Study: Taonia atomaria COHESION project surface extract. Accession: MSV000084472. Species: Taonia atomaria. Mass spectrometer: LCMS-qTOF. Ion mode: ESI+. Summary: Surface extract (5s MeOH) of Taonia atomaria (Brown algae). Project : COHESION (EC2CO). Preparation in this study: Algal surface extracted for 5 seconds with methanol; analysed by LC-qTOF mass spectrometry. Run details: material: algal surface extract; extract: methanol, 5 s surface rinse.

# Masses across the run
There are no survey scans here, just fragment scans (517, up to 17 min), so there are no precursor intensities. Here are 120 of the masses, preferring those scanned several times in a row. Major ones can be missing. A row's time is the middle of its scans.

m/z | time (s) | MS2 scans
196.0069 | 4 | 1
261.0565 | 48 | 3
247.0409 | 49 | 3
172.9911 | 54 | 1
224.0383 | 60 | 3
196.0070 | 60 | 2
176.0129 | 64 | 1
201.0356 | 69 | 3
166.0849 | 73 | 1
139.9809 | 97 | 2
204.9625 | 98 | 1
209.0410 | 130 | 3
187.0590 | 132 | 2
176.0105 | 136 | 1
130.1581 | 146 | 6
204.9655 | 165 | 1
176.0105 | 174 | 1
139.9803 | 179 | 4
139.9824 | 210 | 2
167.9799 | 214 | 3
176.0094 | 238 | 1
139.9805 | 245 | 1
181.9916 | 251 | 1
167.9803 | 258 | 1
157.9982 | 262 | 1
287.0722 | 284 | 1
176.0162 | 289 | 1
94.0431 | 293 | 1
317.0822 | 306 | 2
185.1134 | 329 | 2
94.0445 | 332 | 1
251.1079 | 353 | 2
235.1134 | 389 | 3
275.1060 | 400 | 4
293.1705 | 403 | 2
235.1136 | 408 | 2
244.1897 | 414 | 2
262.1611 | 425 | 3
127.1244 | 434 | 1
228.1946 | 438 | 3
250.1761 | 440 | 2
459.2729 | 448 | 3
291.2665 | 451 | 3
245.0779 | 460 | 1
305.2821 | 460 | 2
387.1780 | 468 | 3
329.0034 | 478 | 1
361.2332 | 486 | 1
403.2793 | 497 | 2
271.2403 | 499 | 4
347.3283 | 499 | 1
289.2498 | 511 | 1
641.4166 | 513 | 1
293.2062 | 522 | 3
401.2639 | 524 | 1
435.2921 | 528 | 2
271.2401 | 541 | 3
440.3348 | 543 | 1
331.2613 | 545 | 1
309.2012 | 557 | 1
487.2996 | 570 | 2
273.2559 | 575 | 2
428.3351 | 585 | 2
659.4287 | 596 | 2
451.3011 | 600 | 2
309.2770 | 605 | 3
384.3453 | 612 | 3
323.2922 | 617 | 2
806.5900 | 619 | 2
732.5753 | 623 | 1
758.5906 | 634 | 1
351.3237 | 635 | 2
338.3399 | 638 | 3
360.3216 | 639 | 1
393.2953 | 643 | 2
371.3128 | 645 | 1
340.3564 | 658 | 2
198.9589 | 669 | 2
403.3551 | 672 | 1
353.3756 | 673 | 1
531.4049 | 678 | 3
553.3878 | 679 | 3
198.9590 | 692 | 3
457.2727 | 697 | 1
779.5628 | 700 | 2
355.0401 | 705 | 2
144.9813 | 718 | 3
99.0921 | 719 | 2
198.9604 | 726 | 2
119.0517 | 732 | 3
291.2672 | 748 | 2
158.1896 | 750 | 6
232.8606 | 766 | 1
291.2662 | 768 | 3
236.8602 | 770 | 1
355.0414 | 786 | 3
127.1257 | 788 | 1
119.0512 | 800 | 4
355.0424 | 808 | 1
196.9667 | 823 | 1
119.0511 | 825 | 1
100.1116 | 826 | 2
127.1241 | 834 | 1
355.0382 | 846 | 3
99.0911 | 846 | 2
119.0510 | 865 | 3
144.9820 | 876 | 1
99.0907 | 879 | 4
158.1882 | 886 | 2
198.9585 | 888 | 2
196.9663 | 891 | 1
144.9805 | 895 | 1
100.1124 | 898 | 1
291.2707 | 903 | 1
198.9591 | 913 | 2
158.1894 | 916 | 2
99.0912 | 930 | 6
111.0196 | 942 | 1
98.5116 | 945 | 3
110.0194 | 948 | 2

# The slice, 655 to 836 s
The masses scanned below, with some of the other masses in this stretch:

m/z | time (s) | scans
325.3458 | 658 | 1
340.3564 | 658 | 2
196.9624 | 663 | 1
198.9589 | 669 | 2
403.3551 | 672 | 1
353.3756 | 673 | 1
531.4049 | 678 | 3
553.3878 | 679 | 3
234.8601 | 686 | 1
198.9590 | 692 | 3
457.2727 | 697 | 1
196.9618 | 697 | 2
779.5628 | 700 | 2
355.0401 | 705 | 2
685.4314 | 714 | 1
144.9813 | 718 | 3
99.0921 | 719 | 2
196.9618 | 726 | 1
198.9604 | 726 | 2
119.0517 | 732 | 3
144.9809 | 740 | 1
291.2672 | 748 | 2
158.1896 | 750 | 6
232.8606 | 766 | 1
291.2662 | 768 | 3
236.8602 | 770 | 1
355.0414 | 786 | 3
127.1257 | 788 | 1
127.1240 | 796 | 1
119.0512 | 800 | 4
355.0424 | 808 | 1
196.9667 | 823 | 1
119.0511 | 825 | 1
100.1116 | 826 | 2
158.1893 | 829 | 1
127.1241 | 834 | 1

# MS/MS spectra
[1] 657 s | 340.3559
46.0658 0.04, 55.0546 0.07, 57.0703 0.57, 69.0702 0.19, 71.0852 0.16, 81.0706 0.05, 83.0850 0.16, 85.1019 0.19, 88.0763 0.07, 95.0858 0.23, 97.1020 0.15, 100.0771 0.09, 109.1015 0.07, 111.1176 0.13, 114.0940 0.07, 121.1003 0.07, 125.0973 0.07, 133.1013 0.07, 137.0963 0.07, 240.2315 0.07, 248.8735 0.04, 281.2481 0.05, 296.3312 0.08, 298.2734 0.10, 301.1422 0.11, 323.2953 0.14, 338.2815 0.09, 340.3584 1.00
Formula candidates: C22H46NO+ 0.65. The first would be C22H45NO as [M+H]+. Under C22H46NO+: peaks explained: 95.0858 C7H11+, 85.1019 C6H13+, 69.0702 C5H9+, 57.0703 C4H9+. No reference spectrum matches.

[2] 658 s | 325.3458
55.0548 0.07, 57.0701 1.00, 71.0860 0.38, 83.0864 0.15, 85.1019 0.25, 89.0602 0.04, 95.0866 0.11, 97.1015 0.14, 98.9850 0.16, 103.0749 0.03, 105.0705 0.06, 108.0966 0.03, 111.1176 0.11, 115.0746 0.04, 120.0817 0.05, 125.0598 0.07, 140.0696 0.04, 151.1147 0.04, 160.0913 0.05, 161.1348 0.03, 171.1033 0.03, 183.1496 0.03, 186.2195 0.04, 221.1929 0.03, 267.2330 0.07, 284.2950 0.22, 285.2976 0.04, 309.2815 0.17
Small ions: 97.1015 C7H13+, 85.1019 C6H13+, 83.0864 C6H11+, 71.0860 C5H11+, 57.0701 C4H9+. Formula candidates: C22H45O+ 0.48. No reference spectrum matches.

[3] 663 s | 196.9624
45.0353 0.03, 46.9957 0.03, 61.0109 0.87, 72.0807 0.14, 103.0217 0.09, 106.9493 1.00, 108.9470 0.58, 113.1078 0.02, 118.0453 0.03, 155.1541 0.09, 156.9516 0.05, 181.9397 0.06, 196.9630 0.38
Fragments: 106.9493 C2H4Br+, 103.0217 C4H7OS+, 61.0109 C2H5S+. Best ion formula, uncertain: C5H10BrOS+. (p = 0.61).
Chance of each structure for C5H10BrOS [M]+: C[S+](C)CC(=O)CBr (in silico) (5%); CC(Br)C(=O)[S+](C)C (in silico) (4%); CC(=O)C(Br)[S+](C)C (in silico) (3%); not listed (88%)

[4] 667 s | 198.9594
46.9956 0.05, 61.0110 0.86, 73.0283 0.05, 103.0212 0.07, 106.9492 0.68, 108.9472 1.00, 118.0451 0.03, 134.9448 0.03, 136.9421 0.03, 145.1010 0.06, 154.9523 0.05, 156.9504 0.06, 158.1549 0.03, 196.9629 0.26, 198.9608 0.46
Formula: undetermined. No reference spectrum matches.

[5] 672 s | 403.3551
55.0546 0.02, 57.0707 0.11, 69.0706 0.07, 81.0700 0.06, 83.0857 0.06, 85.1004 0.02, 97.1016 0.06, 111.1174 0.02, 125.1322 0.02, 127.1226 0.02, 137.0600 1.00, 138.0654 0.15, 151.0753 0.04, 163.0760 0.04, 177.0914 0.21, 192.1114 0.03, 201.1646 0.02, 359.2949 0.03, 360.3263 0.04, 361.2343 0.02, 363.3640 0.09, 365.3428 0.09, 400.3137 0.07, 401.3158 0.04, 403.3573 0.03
Formula candidates: C27H47O2+ 0.82. Under C27H47O2+: assigned ions: 177.0914 C11H13O2+, 137.0600 C8H9O2+, 57.0707 C4H9+. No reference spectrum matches.

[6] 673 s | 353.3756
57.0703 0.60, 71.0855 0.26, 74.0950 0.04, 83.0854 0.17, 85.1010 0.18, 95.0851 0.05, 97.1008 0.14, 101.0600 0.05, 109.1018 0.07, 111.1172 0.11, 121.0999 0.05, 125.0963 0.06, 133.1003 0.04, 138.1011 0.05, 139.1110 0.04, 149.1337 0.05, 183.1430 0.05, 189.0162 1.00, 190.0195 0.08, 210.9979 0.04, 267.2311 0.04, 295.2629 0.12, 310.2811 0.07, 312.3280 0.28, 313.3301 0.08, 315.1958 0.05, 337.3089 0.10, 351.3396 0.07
Small ions: 97.1008 C7H13+, 85.1010 C6H13+, 83.0854 C6H11+, 71.0855 C5H11+, 57.0703 C4H9+. Formula: undetermined. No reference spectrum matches.

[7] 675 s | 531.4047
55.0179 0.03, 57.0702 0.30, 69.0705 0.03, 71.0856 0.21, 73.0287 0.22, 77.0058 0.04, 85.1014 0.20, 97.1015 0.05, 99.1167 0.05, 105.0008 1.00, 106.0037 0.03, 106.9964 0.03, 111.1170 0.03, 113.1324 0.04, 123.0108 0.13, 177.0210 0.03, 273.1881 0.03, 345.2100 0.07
Level 3: C30H58O5S | [M+H]+ | CCCCCCCCCCCCOC(=O)CCSCCC(=O)OCCCCCCC(O)CCCCC or isomer The spectrum does not place double bonds or branches. Class: Carboxylic acids and derivatives.

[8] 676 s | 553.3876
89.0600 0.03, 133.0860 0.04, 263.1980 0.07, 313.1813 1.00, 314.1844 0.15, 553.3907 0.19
Comes out with scan 7, and the two masses fit one molecule, C30H58O5S, as [M+H]+ there and [M+Na]+ here. The ion is then C30H58NaO5S+.
Chance of each structure for C30H58O5S [M+Na]+: Didodecyl 3,3'-sulphinylbispropionate, CCCCCCCCCCCCOC(=O)CC[S+]([O-])CCC(=O)OCCCCCCCCCCCC (37%); not listed (63%)

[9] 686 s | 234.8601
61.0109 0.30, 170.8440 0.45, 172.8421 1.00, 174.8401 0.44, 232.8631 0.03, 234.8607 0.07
Likely inorganic or metal-containing ion. (p = 0.80)

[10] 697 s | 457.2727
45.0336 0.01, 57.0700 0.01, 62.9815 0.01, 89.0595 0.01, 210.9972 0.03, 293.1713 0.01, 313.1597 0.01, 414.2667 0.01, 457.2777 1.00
Small ions: 89.0595 C4H9O2+, 57.0700 C4H9+, 45.0336 C2H5O+. Possible markers: 89.0595 (polyethylene glycol unit). Formula: undetermined. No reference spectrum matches.

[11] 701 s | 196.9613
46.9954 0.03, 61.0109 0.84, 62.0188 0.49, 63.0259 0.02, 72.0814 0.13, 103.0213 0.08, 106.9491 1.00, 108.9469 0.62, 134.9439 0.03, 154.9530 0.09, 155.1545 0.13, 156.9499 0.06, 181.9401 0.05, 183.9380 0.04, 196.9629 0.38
Assigned product ions: 106.9491 C2H4Br+, 61.0109 C2H5S+. Best ion formula, uncertain: C5H10BrOS+. (p = 0.61).
Chance of each structure for C5H10BrOS [M]+: C[S+](C)CC(=O)CBr (in silico) (5%); CC(Br)C(=O)[S+](C)C (in silico) (4%); CC(=O)C(Br)[S+](C)C (in silico) (3%); not listed (88%)

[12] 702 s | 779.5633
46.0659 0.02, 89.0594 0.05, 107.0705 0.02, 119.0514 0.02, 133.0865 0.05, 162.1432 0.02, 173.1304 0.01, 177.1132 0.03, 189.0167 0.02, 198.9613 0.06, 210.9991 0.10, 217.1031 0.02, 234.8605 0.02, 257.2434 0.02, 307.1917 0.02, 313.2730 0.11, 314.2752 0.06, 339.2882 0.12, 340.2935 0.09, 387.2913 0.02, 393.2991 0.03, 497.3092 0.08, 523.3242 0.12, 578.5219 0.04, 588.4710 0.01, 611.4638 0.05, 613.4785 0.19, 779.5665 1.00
Small ions: 133.0865 C6H13O3+, 107.0705 C4H11O3+, 89.0594 C4H9O2+, 46.0659 C2H8N+. Possible markers: 133.0865 (polyethylene glycol unit), 89.0594 (polyethylene glycol unit). Formula: undetermined. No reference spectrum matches.

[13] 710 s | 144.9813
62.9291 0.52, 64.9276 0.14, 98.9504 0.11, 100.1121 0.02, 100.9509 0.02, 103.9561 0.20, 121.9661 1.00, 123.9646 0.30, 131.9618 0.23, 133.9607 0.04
Likely inorganic or metal-containing ion. (p = 0.80)

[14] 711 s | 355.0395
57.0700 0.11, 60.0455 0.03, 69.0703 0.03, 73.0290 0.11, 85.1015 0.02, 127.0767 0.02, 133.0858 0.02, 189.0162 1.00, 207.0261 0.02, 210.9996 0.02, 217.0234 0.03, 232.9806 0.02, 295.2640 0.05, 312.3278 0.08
Fragment formulas: 189.0162 C8H6NaO4+, 73.0290 C3H5O2+. Best ion formula, uncertain: C16H12NaO8+. (p = 0.77)

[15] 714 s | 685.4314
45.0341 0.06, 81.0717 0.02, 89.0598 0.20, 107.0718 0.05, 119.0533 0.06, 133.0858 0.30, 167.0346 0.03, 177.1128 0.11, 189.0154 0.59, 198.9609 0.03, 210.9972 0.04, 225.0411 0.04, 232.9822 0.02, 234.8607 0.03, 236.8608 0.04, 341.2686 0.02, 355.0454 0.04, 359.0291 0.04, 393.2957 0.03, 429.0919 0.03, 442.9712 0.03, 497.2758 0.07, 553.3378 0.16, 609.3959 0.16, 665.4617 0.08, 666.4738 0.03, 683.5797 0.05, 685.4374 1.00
Best ion formula, uncertain: C42H63NaO4P+. This ion alone may not settle the call.

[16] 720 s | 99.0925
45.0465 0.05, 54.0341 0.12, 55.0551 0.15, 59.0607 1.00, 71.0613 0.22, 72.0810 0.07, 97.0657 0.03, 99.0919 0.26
Mass differences fit C2H4 to 71.0613, C2H7N to 54.0341. Peaks explained: 71.0613 C3H7N2+, 59.0607 C2H7N2+, 55.0551 C4H7+, 54.0341 C3H4N+. C5H11N2+; most likely C5H10N2 as [M+H]+. No structure assigned. (p = 0.87)

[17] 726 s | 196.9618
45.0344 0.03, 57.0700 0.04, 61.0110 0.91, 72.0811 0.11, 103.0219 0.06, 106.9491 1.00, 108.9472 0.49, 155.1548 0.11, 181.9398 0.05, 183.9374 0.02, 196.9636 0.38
Peaks explained: 106.9491 C2H4Br+, 103.0219 C4H7OS+, 61.0110 C2H5S+. Best ion formula, uncertain: C5H10BrOS+. (p = 0.61).
Chance of each structure for C5H10BrOS [M]+: C[S+](C)CC(=O)CBr (in silico) (5%); CC(Br)C(=O)[S+](C)C (in silico) (4%); CC(=O)C(Br)[S+](C)C (in silico) (3%); not listed (88%)

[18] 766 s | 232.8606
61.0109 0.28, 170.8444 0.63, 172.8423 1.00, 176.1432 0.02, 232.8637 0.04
Likely inorganic or metal-containing ion. (p = 0.80)

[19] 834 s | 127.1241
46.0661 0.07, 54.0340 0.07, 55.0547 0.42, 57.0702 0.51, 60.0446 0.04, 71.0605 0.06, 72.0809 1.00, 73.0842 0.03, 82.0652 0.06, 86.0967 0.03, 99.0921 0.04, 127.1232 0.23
Small ions: 72.0809 C4H10N+, 57.0702 C4H9+, 55.0547 C4H7+, 54.0340 C3H4N+, 46.0661 C2H8N+. Formula: undetermined. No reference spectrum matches.

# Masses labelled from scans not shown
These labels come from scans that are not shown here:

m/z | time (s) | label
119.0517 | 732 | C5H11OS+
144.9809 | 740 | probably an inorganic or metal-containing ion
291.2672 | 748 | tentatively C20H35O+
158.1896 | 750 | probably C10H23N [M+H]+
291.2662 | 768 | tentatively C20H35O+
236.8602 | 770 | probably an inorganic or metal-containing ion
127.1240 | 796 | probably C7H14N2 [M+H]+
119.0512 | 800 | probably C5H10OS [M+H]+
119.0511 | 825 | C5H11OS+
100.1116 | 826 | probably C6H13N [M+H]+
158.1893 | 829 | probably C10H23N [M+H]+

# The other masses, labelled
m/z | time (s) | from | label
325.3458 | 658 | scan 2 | no label
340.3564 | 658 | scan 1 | no label
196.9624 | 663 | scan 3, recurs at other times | tentatively C5H10BrOS+ (perhaps background, or a peak's tail)
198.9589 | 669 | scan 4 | no label
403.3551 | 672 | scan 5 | no label
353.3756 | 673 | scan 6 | no label
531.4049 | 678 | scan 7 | tentatively CCCCCCCCCCCCOC(=O)CCSCCC(=O)OCCCCCCC(O)CCCCC or an isomer, C30H58O5S [M+H]+, usually a lab contaminant
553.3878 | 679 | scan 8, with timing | probably [M+Na]+ of the molecule that gives 531.4049 (tentatively CCCCCCCCCCCCOC(=O)CCSCCC(=O)OCCCCCCC(O)CCCCC or an isomer), usually a lab contaminant
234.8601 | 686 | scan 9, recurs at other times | probably an inorganic or metal-containing ion (perhaps background, or a peak's tail)
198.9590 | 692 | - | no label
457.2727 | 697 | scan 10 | no label
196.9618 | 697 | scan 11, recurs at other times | tentatively C5H10BrOS+ (perhaps background, or a peak's tail)
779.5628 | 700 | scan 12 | no label
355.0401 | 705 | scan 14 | tentatively C16H12NaO8+
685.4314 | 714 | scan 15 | tentatively C42H63NaO4P+
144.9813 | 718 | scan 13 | probably an inorganic or metal-containing ion
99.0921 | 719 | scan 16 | probably C5H10N2 [M+H]+
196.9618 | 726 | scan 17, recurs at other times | tentatively C5H10BrOS+ (perhaps background, or a peak's tail)
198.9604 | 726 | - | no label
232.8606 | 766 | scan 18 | probably an inorganic or metal-containing ion
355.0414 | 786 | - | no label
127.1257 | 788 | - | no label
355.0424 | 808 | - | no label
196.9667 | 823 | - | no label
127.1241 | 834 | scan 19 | no label

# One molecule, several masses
- At 678 s, 2 masses probably come from one molecule, tentatively CCCCCCCCCCCCOC(=O)CCSCCC(=O)OCCCCCCC(O)CCCCC or an isomer (C30H58O5S), usually a lab contaminant: 531.4049 [M+H]+ and 553.3878 [M+Na]+.